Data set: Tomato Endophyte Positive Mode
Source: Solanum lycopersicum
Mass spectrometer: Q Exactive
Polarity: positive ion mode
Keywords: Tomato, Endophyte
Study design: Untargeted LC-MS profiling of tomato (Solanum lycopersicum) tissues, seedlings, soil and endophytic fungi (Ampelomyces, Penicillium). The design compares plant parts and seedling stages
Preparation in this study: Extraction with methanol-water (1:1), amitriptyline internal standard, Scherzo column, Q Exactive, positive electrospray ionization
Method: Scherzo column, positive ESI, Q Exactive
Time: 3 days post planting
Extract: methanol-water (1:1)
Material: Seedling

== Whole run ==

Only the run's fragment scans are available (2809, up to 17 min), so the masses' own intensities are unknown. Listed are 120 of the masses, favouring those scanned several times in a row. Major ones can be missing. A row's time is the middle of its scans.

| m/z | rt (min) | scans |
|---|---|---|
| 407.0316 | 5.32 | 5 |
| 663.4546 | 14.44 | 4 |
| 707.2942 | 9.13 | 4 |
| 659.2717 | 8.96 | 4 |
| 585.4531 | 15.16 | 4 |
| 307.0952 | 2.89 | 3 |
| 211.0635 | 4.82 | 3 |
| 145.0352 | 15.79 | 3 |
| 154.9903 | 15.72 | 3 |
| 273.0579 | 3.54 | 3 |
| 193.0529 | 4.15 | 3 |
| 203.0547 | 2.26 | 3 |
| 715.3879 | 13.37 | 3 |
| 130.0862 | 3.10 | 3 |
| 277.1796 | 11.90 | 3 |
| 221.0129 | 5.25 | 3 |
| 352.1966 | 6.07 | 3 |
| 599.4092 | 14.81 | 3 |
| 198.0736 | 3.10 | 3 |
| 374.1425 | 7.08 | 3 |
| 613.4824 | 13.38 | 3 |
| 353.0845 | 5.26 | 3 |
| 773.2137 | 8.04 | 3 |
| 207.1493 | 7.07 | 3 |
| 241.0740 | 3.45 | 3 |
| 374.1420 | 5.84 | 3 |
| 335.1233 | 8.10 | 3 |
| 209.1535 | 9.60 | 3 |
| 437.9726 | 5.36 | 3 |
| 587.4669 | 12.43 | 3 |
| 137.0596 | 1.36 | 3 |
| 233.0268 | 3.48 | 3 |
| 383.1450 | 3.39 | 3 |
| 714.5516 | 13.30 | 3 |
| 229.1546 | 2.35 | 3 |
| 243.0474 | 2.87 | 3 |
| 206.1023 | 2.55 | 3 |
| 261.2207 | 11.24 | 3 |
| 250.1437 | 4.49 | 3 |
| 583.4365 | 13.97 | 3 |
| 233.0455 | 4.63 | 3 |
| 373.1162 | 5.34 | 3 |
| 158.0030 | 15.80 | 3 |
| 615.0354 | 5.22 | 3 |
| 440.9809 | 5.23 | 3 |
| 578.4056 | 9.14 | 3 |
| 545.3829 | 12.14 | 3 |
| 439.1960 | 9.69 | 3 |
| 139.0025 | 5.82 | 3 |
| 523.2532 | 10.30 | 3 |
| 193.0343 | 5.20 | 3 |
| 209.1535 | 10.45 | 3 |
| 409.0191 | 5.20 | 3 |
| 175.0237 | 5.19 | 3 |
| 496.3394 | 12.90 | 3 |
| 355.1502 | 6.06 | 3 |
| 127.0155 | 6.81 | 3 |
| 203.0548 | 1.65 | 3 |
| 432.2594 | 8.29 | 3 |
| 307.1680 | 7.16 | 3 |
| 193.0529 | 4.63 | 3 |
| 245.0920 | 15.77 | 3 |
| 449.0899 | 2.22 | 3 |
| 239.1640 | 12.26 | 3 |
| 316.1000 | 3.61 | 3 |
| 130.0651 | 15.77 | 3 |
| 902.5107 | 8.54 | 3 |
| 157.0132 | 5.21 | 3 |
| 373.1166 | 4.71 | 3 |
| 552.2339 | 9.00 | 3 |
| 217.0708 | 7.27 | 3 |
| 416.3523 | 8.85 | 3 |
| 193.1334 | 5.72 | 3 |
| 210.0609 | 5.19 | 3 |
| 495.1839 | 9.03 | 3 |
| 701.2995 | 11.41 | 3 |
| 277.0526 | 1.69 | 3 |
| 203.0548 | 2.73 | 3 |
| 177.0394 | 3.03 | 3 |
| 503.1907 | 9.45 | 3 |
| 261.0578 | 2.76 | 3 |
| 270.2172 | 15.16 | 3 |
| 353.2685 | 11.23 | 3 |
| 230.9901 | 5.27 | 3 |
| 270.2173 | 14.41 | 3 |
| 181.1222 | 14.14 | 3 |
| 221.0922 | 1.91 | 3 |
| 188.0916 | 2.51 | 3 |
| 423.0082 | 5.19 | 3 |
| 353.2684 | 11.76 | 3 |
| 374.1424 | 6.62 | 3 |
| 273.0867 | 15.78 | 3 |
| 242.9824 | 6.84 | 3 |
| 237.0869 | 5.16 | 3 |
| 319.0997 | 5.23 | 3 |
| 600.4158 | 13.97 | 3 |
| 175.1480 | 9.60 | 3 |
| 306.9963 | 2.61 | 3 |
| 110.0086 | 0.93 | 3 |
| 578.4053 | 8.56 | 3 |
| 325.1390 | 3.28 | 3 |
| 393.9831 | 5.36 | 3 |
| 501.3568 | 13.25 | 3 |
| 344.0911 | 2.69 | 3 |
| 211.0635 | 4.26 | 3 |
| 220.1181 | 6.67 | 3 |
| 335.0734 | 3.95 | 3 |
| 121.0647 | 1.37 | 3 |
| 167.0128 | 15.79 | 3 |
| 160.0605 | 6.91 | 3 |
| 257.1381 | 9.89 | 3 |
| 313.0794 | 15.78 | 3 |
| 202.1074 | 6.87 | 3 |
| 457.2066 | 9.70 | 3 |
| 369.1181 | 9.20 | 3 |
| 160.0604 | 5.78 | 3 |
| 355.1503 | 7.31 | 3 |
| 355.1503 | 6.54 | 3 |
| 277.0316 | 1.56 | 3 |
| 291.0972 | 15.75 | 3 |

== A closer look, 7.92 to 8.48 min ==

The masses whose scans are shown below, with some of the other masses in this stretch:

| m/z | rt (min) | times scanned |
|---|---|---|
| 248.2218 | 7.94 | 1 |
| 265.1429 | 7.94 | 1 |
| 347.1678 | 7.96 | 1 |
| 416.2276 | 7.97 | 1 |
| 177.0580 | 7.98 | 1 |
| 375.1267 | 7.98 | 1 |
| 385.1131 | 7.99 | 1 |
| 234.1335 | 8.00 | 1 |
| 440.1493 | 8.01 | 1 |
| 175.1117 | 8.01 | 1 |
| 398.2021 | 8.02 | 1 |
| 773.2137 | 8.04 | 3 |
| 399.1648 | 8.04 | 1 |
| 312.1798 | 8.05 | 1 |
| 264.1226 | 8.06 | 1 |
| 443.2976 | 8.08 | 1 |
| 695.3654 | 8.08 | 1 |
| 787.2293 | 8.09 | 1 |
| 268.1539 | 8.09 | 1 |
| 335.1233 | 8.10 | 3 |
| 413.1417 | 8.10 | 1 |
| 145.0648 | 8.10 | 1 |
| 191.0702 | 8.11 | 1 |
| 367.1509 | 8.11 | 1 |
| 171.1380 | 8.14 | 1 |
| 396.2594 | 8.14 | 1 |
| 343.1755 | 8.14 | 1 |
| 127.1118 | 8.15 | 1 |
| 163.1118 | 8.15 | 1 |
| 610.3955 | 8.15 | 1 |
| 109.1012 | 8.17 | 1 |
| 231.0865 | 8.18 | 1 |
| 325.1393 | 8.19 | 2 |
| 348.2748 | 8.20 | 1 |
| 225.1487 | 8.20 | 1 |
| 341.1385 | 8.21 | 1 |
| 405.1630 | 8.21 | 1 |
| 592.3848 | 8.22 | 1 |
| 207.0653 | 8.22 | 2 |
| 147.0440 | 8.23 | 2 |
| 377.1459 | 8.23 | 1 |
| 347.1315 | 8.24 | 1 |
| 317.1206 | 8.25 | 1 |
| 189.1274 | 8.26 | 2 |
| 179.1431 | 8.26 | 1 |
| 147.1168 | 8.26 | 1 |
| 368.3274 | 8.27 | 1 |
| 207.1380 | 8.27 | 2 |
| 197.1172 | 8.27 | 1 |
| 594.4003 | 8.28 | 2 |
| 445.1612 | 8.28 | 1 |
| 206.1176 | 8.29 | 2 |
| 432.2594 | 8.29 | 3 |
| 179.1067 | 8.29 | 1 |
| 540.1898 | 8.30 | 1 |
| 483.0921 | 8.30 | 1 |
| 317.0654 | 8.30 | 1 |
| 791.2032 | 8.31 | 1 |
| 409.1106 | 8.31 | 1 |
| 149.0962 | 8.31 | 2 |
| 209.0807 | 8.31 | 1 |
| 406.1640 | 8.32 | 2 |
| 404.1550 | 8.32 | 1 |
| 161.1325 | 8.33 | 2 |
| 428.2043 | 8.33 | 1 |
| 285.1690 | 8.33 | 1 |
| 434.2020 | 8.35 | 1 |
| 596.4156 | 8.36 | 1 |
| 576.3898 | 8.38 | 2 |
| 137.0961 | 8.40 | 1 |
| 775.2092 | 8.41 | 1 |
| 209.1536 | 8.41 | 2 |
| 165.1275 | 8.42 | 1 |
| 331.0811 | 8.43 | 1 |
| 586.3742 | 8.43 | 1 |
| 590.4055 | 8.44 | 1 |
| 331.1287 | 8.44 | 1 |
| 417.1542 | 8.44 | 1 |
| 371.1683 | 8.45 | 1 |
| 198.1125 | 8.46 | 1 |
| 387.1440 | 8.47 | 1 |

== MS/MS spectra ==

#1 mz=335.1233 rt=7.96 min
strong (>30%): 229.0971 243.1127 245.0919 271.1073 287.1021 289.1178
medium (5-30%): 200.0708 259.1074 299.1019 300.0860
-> Likely formula C16H18N2O6 ([M+H]+, ion C16H19N2O6+). Estimated probability 0.82.
Annotated peaks:
300.0860 C16H14NO5+ loss of H2O + NH3
299.1019 C16H15N2O4+ loss of 2 H2O
289.1178 C15H17N2O4+ loss of CH2O2
287.1021 C15H15N2O4+ loss of CH4O2
271.1073 C15H15N2O3+ loss of CH2O2 + H2O
259.1074 C14H15N2O3+ loss of C2H4O3
245.0919 C13H13N2O3+ loss of C3H6O3
243.1127 C14H15N2O2+ loss of C2H4O4
229.0971 C13H13N2O2+ loss of C3H6O4
200.0708 C12H10NO2+ loss of C4H9NO4

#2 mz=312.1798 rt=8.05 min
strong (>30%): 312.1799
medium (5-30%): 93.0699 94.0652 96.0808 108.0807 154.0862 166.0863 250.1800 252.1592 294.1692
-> Composition C16H26NO5+; not identified further. Estimated probability 0.91.
Annotated peaks:
312.1799 C16H26NO5+ (precursor)
294.1692 C16H24NO4+ loss of H2O
252.1592 C14H22NO3+ loss of C2H4O2
250.1800 C15H24NO2+ loss of CH2O3
166.0863 C9H12NO2+ loss of C7H14O3
154.0862 C8H12NO2+ loss of C8H14O3
108.0807 C7H10N+
96.0808 C6H10N+
94.0652 C6H8N+
93.0699 C7H9+

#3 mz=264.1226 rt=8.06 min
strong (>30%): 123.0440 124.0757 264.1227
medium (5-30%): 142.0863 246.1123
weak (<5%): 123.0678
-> Likely formula C14H17NO4 ([M+H]+, ion C14H18NO4+). Estimated probability 0.94.
Annotated peaks:
264.1227 C14H18NO4+ (precursor)
246.1123 C14H16NO3+ loss of H2O
142.0863 C7H12NO2+ loss of C7H6O2
124.0757 C7H10NO+ loss of C7H8O3
123.0440 C7H7O2+ loss of C7H11NO2

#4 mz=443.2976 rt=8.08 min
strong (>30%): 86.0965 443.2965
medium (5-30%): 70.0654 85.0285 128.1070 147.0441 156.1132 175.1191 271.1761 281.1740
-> Likely formula C20H38N6O5 ([M+H]+, ion C20H39N6O5+). Estimated probability 0.99.
Candidates for C20H38N6O5 [M+H]+, with the chance of each:
10% Leupeptin acid, CC(=O)NC(CC(C)C)C(=O)NC(CC(C)C)C(=O)NC(CCCN=C(N)N)C(=O)O
90% none of these
Annotated peaks:
443.2965 C20H39N6O5+ (precursor)
281.1740 C16H25O4+ loss of C4H14N6O
271.1761 C12H23N4O3+ loss of C8H16N2O2
175.1191 C6H15N4O2+
156.1132 C7H14N3O+
147.0441 C9H7O2+
128.1070 C7H14NO+
86.0965 C5H12N+
85.0285 C4H5O2+
70.0654 C4H8N+

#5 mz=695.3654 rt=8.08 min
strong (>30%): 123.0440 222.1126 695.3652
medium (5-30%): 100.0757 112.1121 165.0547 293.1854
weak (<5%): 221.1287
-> Composition C37H51N4O9+; not identified further. Estimated probability 0.99. Class: Phenols.
Annotated peaks:
695.3652 C37H51N4O9+ (precursor)
293.1854 C16H25N2O3+
222.1126 C12H16NO3+
221.1287 C12H17N2O2+
165.0547 C9H9O3+
123.0440 C7H7O2+
112.1121 C7H14N+
100.0757 C5H10NO+

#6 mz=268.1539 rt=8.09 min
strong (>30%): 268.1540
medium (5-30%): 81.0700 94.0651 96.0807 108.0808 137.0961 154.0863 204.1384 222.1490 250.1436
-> Likely formula C14H21NO4 ([M+H]+, ion C14H22NO4+). Estimated probability 0.81.
Annotated peaks:
268.1540 C14H22NO4+ (precursor)
250.1436 C14H20NO3+ loss of H2O
222.1490 C13H20NO2+ loss of CH2O2
204.1384 C13H18NO+ loss of CH2O2 + H2O
154.0863 C8H12NO2+ loss of C6H10O2
137.0961 C9H13O+ loss of C5H9NO3
108.0808 C7H10N+ loss of C7H12O4
96.0807 C6H10N+ loss of C8H12O4
94.0651 C6H8N+ loss of C8H14O4
81.0700 C6H9+ loss of C8H13NO4

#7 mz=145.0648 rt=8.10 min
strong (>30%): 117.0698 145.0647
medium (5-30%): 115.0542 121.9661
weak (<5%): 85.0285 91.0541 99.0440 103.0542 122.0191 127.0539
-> Composition C10H9O+; not identified further. Estimated probability 1.00.
Annotated peaks:
145.0647 C10H9O+ (precursor)
127.0539 C10H7+ loss of H2O
117.0698 C9H9+ loss of CO
115.0542 C9H7+ loss of CH2O
103.0542 C8H7+ loss of C2H2O
91.0541 C7H7+ loss of C3H2O

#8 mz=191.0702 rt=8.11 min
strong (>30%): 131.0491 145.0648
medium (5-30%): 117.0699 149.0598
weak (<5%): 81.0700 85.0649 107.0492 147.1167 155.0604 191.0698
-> Composition C11H11O3+; not identified further. Estimated probability 1.00.
Annotated peaks:
191.0698 C11H11O3+ (precursor)
149.0598 C9H9O2+ loss of C2H2O
145.0648 C10H9O+ loss of CH2O2
131.0491 C9H7O+ loss of C2H4O2
117.0699 C9H9+ loss of C2H2O3

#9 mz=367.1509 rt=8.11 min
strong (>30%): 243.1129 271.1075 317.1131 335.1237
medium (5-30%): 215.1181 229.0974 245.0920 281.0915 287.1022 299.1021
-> Likely formula C17H22N2O7 ([M+H]+, ion C17H23N2O7+). Estimated probability 0.98.
Annotated peaks:
335.1237 C16H19N2O6+ loss of CH4O
317.1131 C16H17N2O5+
299.1021 C16H15N2O4+
287.1022 C15H15N2O4+
281.0915 C16H13N2O3+
271.1075 C15H15N2O3+
245.0920 C13H13N2O3+ loss of C4H10O4
243.1129 C14H15N2O2+ loss of C3H8O5
229.0974 C13H13N2O2+ loss of C4H10O5
215.1181 C13H15N2O+ loss of C4H8O6

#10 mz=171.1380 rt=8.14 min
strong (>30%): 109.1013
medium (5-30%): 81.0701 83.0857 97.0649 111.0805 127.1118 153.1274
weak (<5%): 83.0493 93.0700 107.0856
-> Composition C10H19O2+; not identified further. Estimated probability 1.00. Class: Lactones.
Annotated peaks:
153.1274 C10H17O+ loss of H2O
127.1118 C8H15O+ loss of C2H4O
111.0805 C7H11O+ loss of C3H8O
109.1013 C8H13+ loss of C2H6O2
107.0856 C8H11+
97.0649 C6H9O+ loss of C4H10O
83.0857 C6H11+ loss of C4H8O2
83.0493 C5H7O+ loss of C5H12O
81.0701 C6H9+ loss of C4H10O2

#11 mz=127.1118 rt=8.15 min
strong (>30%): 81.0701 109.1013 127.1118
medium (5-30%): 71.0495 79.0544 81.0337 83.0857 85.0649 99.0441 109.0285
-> Composition C8H15O+; not identified further. Estimated probability 1.00. Class: Organooxygen compounds.
Annotated peaks:
127.1118 C8H15O+ (precursor)
109.1013 C8H13+ loss of H2O
85.0649 C5H9O+ loss of C3H6
83.0857 C6H11+ loss of C2H4O
81.0701 C6H9+ loss of C2H6O
79.0544 C6H7+
71.0495 C4H7O+ loss of C4H8

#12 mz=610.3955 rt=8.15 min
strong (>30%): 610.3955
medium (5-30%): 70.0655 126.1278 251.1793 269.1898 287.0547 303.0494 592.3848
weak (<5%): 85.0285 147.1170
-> Composition C33H56NO9+; not identified further. Estimated probability 0.93. Class: Steroids and steroid derivatives.
Annotated peaks:
610.3955 C33H56NO9+ (precursor)
592.3848 C33H54NO8+ loss of H2O
303.0494 C15H11O7+
287.0547 C15H11O6+
269.1898 C19H25O+
251.1793 C19H23+
147.1170 C11H15+
126.1278 C8H16N+
85.0285 C4H5O2+
70.0655 C4H8N+

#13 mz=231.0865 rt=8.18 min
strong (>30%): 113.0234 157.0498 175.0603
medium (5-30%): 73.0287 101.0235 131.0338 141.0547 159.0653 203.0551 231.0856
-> Best ion formula, uncertain: C10H15O6+. Estimated probability 0.66.
Candidates for C10H14O6 [M+H]+, with the chance of each:
11% diethyl 5-oxooxolane-2,2-dicarboxylate, CCOC(=O)C1(C(=O)OCC)CCC(=O)O1
89% none of these
Annotated peaks:
231.0856 C10H15O6+ (precursor)
203.0551 C8H11O6+ loss of C2H4
175.0603 C7H11O5+ loss of C3H4O
159.0653 C7H11O4+ loss of C3H4O2
157.0498 C7H9O4+ loss of C3H6O2
141.0547 C7H9O3+ loss of C3H6O3
131.0338 C5H7O4+ loss of C5H8O2
113.0234 C5H5O3+ loss of C5H10O3
101.0235 C4H5O3+ loss of C6H10O3
73.0287 C3H5O2+ loss of C7H10O4

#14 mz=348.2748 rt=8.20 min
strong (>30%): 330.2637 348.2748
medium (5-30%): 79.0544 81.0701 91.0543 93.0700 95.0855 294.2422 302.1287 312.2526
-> Likely formula C18H37NO5 ([M+H]+, ion C18H38NO5+). Estimated probability 0.97.
Annotated peaks:
348.2748 C18H38NO5+ (precursor)
330.2637 C18H36NO4+ loss of H2O
312.2526 C18H34NO3+ loss of 2 H2O
294.2422 C18H32NO2+ loss of 3 H2O
95.0855 C7H11+
93.0700 C7H9+
91.0543 C7H7+
81.0701 C6H9+
79.0544 C6H7+

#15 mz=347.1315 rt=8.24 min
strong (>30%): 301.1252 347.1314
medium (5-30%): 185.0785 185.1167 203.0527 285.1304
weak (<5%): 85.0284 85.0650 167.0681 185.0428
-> Likely formula C13H24O9 ([M+Na]+, ion C13H24NaO9+). Estimated probability 0.98.
Candidates for C13H24O9 [M+Na]+, with the chance of each:
11% O=C(O)C(O)CCCCCOC1OC(CO)C(O)C(O)C1O (in silico)
89% none of these
Annotated peaks:
347.1314 C13H24NaO9+ (precursor)
301.1252 C12H22NaO7+ loss of CH2O2
285.1304 C12H22NaO6+ loss of CH2O3
203.0527 C6H12NaO6+ loss of C7H12O3
185.1167 C10H17O3+ loss of C3H7NaO6
185.0785 C7H14NaO4+ loss of C6H10O5
185.0428 C6H10NaO5+ loss of C7H14O4

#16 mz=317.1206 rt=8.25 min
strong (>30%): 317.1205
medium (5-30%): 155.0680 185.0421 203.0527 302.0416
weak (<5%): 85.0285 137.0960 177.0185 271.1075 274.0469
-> Likely formula C12H22O8 ([M+Na]+, ion C12H22NaO8+). Estimated probability 0.97.
Annotated peaks:
317.1205 C12H22NaO8+ (precursor)
203.0527 C6H12NaO6+ loss of C6H10O2
185.0421 C6H10NaO5+ loss of C6H12O3
155.0680 C6H12NaO3+ loss of C6H10O5
137.0960 C9H13O+
85.0285 C4H5O2+

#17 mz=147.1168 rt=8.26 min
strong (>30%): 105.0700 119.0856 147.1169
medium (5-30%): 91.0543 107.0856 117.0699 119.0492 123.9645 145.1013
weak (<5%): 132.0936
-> Composition C11H15+; not identified further. Estimated probability 1.00.
Annotated peaks:
147.1169 C11H15+ (precursor)
119.0856 C9H11+ loss of C2H4
117.0699 C9H9+ loss of C2H6
107.0856 C8H11+ loss of C3H4
105.0700 C8H9+ loss of C3H6
91.0543 C7H7+ loss of C4H8

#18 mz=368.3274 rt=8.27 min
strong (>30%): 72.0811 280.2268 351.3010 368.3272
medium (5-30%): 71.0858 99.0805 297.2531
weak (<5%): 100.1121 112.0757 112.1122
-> Likely formula C21H41N3O2 ([M+H]+, ion C21H42N3O2+). Estimated probability 0.99.
Annotated peaks:
368.3272 C21H42N3O2+ (precursor)
351.3010 C21H39N2O2+ loss of NH3
297.2531 C17H33N2O2+ loss of C4H9N
280.2268 C17H30NO2+ loss of C4H12N2
112.1122 C7H14N+
112.0757 C6H10NO+
100.1121 C6H14N+
99.0805 C6H11O+
72.0811 C4H10N+
71.0858 C5H11+

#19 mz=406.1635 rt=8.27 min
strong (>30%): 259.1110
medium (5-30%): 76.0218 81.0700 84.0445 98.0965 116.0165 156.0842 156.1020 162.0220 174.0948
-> Likely formula C16H27N3O7S ([M+H]+, ion C16H28N3O7S+). Estimated probability 0.92. Class: Carboxylic acids and derivatives.
Candidates for C16H27N3O7S [M+H]+, with the chance of each:
37% CCCC(CC=O)SCC(NC(=O)CCC(N)C(=O)O)C(=O)NCC(=O)O
63% none of these
Annotated peaks:
259.1110 C11H19N2O3S+ loss of C5H9NO4
174.0948 C8H16NOS+
162.0220 C5H8NO3S+
156.1020 C8H14NO2+
156.0842 C8H14NS+
116.0165 C4H6NOS+
98.0965 C6H12N+
84.0445 C4H6NO+
81.0700 C6H9+
76.0218 C2H6NS+

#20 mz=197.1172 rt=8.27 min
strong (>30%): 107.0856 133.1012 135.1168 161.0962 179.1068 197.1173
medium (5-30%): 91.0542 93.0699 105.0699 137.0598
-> [M+H]+ of Loliolide (C11H16O3); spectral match. CC1(C)CC(O)CC2(C)OC(=O)C=C12. Belongs to Benzofurans.
Annotated peaks:
197.1173 C11H17O3+ (precursor)
179.1068 C11H15O2+ loss of H2O
161.0962 C11H13O+ loss of 2 H2O
137.0598 C8H9O2+ loss of C3H8O
135.1168 C10H15+ loss of CH2O3
133.1012 C10H13+ loss of CH2O2 + H2O
107.0856 C8H11+ loss of C3H6O3
105.0699 C8H9+ loss of C3H8O3
93.0699 C7H9+ loss of C4H8O3
91.0542 C7H7+ loss of C4H10O3

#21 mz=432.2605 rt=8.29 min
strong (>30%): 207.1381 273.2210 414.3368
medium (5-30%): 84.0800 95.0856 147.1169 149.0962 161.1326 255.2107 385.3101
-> Likely formula C21H34O8 ([M+NH4]+, ion C21H38NO8+). A better scan would help confirm this. Estimated probability 0.77.
Annotated peaks:
273.2210 C19H29O+
255.2107 C19H27+
207.1381 C13H19O2+
161.1326 C12H17+
149.0962 C10H13O+
147.1169 C11H15+
95.0856 C7H11+

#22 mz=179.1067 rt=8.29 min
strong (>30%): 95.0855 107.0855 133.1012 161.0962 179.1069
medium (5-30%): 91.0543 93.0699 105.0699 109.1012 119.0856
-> Appears at about the same time as scan 20, and the two masses fit one molecule, C11H16O3, as [M+H]+ there and [M+H-H2O]+ here. That would make the ion C11H15O2+.
Annotated peaks:
179.1069 C11H15O2+ (precursor)
161.0962 C11H13O+ loss of H2O
133.1012 C10H13+ loss of CH2O2
119.0856 C9H11+ loss of C2H4O2
109.1012 C8H13+ loss of C3H2O2
107.0855 C8H11+ loss of C3H4O2
105.0699 C8H9+ loss of C3H6O2
95.0855 C7H11+ loss of C4H4O2
93.0699 C7H9+ loss of C4H6O2
91.0543 C7H7+ loss of C4H8O2

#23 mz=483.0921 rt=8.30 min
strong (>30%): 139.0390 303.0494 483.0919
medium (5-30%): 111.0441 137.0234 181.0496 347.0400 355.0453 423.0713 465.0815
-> Composition C24H19O11+; not identified further. Estimated probability 1.00.
Annotated peaks:
483.0919 C24H19O11+ (precursor)
465.0815 C24H17O10+ loss of H2O
423.0713 C22H15O9+ loss of C2H4O2
355.0453 C18H11O8+ loss of C6H8O3
347.0400 C16H11O9+ loss of C8H8O2
303.0494 C15H11O7+ loss of C9H8O4
181.0496 C9H9O4+
139.0390 C7H7O3+
137.0234 C7H5O3+
111.0441 C6H7O2+

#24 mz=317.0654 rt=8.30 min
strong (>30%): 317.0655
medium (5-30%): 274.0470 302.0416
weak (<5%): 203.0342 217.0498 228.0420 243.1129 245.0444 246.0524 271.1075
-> Composition C16H13O7+; not identified further. Estimated probability 1.00. Class: Flavonoids.
Annotated peaks:
317.0655 C16H13O7+ (precursor)
302.0416 C15H10O7+•
274.0470 C14H10O6+•
245.0444 C13H9O5+ loss of C3H4O2
217.0498 C12H9O4+ loss of C4H4O3
203.0342 C11H7O4+ loss of C5H6O3

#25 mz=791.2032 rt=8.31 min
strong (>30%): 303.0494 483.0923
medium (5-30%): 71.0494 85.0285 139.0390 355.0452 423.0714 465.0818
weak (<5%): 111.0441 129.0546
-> Likely formula C36H38O20 ([M+H]+, ion C36H39O20+). Estimated probability 0.76.
Annotated peaks:
483.0923 C24H19O11+
465.0818 C24H17O10+
423.0714 C22H15O9+
355.0452 C18H11O8+
303.0494 C15H11O7+
139.0390 C7H7O3+
129.0546 C6H9O3+
111.0441 C6H7O2+
85.0285 C4H5O2+
71.0494 C4H7O+

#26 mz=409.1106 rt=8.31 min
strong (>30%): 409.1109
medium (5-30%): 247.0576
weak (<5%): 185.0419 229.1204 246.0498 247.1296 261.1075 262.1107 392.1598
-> Likely formula C17H22O10 ([M+Na]+, ion C17H22NaO10+). Estimated probability 0.97. Class: Organooxygen compounds.
Candidates for C17H22O10 [M+Na]+, with the chance of each:
48% Sinapic acid O-glucoside, COc1cc(C=CC(=O)O)cc(OC)c1OC1OC(CO)C(O)C(O)C1O
3% Sinapoylhexoside, COc1cc(C=CC(=O)OC2OC(CO)C(O)C(O)C2O)cc(OC)c1O
49% none of these
Annotated peaks:
409.1109 C17H22NaO10+ (precursor)
247.1296 C13H20NaO3+ loss of C4H2O7
247.0576 C11H12NaO5+ loss of C6H10O5
246.0498 C11H11NaO5+•
229.1204 C13H18NaO2+ loss of C4H4O8
185.0419 C6H10NaO5+

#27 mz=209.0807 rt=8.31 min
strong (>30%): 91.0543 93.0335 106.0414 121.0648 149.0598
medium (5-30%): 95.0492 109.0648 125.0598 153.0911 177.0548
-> Composition C11H13O4+; not identified further. Estimated probability 1.00.
Annotated peaks:
177.0548 C10H9O3+ loss of CH4O
153.0911 C9H13O2+ loss of C2O2
149.0598 C9H9O2+ loss of C2H4O2
125.0598 C7H9O2+ loss of C4H4O2
121.0648 C8H9O+ loss of C3H4O3
109.0648 C7H9O+ loss of C4H4O3
106.0414 C7H6O+•
95.0492 C6H7O+ loss of C5H6O3
93.0335 C6H5O+ loss of C5H8O3
91.0543 C7H7+ loss of C4H6O4

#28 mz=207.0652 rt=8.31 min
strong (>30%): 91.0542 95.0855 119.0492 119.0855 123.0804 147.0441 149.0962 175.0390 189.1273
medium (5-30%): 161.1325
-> Composition C11H11O4+; not identified further. Estimated probability 0.97.
Annotated peaks:
175.0390 C10H7O3+ loss of CH4O
147.0441 C9H7O2+ loss of C2H4O2
123.0804 C8H11O+ loss of C3O3
119.0855 C9H11+ loss of C2O4
119.0492 C8H7O+ loss of C3H4O3
91.0542 C7H7+ loss of C4H4O4

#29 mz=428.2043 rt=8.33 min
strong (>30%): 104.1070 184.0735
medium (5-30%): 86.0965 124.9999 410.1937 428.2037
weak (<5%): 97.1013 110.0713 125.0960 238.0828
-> Probably LPC 9:1;O2, C17H34NO9P, as [M+H]+. Estimated probability 0.78.
Annotated peaks:
428.2037 C17H35NO9P+ (precursor)
410.1937 C17H33NO8P+ loss of H2O
184.0735 C5H15NO4P+
124.9999 C2H6O4P+
104.1070 C5H14NO+
86.0965 C5H12N+

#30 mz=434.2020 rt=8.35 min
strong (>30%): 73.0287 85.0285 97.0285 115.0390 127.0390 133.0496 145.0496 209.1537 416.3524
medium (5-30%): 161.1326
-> Likely formula C19H28O10 ([M+NH4]+, ion C19H32NO10+). Estimated probability 0.99. Class: Organooxygen compounds.
Candidates for C19H28O10 [M+NH4]+, with the chance of each:
14% Phenylethyl primeveroside, OC1COC(OCC2OC(OCCc3ccccc3)C(O)C(O)C2O)C(O)C1O
86% none of these
Annotated peaks:
209.1537 C13H21O2+
161.1326 C12H17+
145.0496 C6H9O4+
133.0496 C5H9O4+
127.0390 C6H7O3+
115.0390 C5H7O3+
97.0285 C5H5O2+
85.0285 C4H5O2+
73.0287 C3H5O2+

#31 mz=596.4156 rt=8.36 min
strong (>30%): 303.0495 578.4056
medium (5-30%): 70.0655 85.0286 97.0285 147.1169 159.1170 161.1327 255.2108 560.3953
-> Likely formula C33H57NO8 ([M+H]+, ion C33H58NO8+). Estimated probability 0.90. Class: Steroids and steroid derivatives.
Candidates for C33H57NO8 [M+H]+, with the chance of each:
14% Jurubin, CC(CCC1(O)OC2CC3C4CCC5CC(N)CCC5(C)C4CCC3(C)C2C1C)COC1OC(CO)C(O)C(O)C1O
9% CC1CCC2(NC1)OC1CC3C4CCC5CC(OC(O)C(O)C(O)C(O)C(O)CO)CCC5(C)C4CCC3(C)C1C2C (in silico)
77% none of these
Annotated peaks:
578.4056 C33H56NO7+ loss of H2O
560.3953 C33H54NO6+ loss of 2 H2O
255.2108 C19H27+
161.1327 C12H17+
159.1170 C12H15+
147.1169 C11H15+
97.0285 C5H5O2+
85.0286 C4H5O2+
70.0655 C4H8N+

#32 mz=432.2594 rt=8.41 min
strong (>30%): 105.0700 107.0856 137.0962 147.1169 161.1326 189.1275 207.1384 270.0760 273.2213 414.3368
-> Likely formula C21H34O8 ([M+NH4]+, ion C21H38NO8+). A better scan would help confirm this. Estimated probability 0.76.
Annotated peaks:
273.2213 C19H29O+
207.1384 C13H19O2+
189.1275 C13H17O+
161.1326 C12H17+
147.1169 C11H15+
137.0962 C9H13O+
107.0856 C8H11+
105.0700 C8H9+

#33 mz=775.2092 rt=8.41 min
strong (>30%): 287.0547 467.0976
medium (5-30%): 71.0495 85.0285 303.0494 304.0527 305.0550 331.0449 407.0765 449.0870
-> By mass alone: 85.0285 C4H5O2+, 71.0495 C4H7O+. No confident formula. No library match.

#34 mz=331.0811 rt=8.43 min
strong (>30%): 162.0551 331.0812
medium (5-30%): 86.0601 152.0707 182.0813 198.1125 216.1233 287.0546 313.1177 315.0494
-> Composition C17H15O7+; not identified further. A better scan would help confirm this. Much of the strong signal is not assigned to this ion.

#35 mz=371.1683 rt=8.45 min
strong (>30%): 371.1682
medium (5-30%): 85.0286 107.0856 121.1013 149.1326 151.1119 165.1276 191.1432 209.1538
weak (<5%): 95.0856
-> Best ion formula, uncertain: C16H28NaO8+. Another ion of the same compound would help confirm this. Estimated probability 0.66.
Annotated peaks:
371.1682 C16H28NaO8+ (precursor)
209.1538 C13H21O2+ loss of C3H7NaO6
191.1432 C13H19O+
165.1276 C11H17O+
151.1119 C10H15O+
149.1326 C11H17+
121.1013 C9H13+
107.0856 C8H11+
95.0856 C7H11+
85.0286 C4H5O2+

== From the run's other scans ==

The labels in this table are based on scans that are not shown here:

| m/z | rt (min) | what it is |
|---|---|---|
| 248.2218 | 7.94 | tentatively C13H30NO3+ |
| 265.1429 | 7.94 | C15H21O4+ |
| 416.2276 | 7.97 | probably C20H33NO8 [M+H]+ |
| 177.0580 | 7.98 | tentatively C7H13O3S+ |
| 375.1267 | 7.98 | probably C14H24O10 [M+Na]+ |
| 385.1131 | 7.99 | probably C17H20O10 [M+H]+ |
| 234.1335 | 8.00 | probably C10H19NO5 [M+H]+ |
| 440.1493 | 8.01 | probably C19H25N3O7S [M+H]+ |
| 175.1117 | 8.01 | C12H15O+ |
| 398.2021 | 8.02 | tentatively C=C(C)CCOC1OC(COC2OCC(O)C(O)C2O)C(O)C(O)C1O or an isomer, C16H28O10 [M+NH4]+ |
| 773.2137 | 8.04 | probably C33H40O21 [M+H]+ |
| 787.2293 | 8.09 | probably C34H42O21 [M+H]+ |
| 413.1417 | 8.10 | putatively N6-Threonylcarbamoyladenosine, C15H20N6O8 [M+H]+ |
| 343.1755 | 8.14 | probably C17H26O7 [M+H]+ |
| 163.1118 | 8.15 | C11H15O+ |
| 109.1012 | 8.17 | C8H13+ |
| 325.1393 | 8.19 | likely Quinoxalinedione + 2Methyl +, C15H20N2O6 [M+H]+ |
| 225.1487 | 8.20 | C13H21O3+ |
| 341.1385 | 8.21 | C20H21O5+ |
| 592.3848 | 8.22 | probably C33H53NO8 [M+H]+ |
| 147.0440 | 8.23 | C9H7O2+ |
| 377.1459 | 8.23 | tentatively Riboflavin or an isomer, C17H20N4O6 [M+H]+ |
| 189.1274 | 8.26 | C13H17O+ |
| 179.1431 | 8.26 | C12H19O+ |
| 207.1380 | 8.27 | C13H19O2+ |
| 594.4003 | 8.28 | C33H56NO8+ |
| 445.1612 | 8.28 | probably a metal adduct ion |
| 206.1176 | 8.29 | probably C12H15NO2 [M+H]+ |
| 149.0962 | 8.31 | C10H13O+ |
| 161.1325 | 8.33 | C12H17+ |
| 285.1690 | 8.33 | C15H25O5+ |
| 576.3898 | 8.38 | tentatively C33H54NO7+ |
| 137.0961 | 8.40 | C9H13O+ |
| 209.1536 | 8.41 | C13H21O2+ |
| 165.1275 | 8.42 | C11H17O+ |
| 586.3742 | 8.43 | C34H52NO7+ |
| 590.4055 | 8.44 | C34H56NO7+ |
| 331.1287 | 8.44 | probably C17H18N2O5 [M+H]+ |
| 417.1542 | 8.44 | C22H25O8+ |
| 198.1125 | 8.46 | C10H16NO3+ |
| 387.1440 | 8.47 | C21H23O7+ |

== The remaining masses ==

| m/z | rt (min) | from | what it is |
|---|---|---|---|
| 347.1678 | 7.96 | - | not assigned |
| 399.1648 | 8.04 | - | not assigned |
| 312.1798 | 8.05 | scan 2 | C16H26NO5+ |
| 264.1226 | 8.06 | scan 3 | probably C14H17NO4 [M+H]+ |
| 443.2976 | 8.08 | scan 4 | probably C20H38N6O5 [M+H]+ |
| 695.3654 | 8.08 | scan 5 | C37H51N4O9+ |
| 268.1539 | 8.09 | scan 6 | probably C14H21NO4 [M+H]+ |
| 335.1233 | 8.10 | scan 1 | probably C16H18N2O6 [M+H]+ |
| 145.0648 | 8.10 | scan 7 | C10H9O+ |
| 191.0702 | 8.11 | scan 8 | C11H11O3+ |
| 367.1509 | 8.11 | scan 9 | probably C17H22N2O7 [M+H]+ |
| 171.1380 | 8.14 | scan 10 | C10H19O2+ |
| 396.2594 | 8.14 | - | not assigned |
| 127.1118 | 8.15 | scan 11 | C8H15O+ |
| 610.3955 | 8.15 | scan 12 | C33H56NO9+ |
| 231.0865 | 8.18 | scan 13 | tentatively C10H15O6+ |
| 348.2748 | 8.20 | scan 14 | probably C18H37NO5 [M+H]+ |
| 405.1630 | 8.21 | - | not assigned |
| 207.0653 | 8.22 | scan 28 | C11H11O4+ |
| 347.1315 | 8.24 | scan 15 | probably C13H24O9 [M+Na]+ |
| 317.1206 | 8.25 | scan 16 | probably C12H22O8 [M+Na]+ |
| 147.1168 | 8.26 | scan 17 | C11H15+ |
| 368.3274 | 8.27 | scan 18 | probably C21H41N3O2 [M+H]+ |
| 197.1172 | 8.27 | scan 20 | putatively Loliolide, C11H16O3 [M+H]+ |
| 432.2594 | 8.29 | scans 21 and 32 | probably C21H34O8 [M+NH4]+ |
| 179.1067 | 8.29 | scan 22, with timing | probably [M+H-H2O]+ of the molecule that gives 197.1172 (putatively Loliolide) |
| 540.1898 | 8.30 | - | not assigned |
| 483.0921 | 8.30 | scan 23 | C24H19O11+ |
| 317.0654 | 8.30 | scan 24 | C16H13O7+ |
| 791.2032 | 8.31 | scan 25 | probably C36H38O20 [M+H]+ |
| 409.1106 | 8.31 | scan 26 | probably C17H22O10 [M+Na]+ |
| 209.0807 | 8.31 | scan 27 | C11H13O4+ |
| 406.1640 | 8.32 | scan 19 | probably C16H27N3O7S [M+H]+ |
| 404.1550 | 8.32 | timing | probably [M+NH4]+ of the molecule that gives 409.1106 (C17H22O10) |
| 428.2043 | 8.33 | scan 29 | likely LPC 9:1;O2, C17H34NO9P [M+H]+ |
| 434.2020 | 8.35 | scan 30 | probably C19H28O10 [M+NH4]+ |
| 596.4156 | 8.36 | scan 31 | probably C33H57NO8 [M+H]+ |
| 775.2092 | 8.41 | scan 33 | not assigned |
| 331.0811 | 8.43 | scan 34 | probably C17H15O7+ (the spectrum may be mixed) |
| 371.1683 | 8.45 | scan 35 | tentatively C16H28NaO8+ |

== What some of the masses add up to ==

- At 8.27 min, 2 masses probably come from one molecule, putatively Loliolide (C11H16O3): 197.1172 [M+H]+ and 179.1067 [M+H-H2O]+.
- At 8.31 min, 2 masses probably come from one molecule, C17H22O10: 409.1106 [M+Na]+ and 404.1550 [M+NH4]+.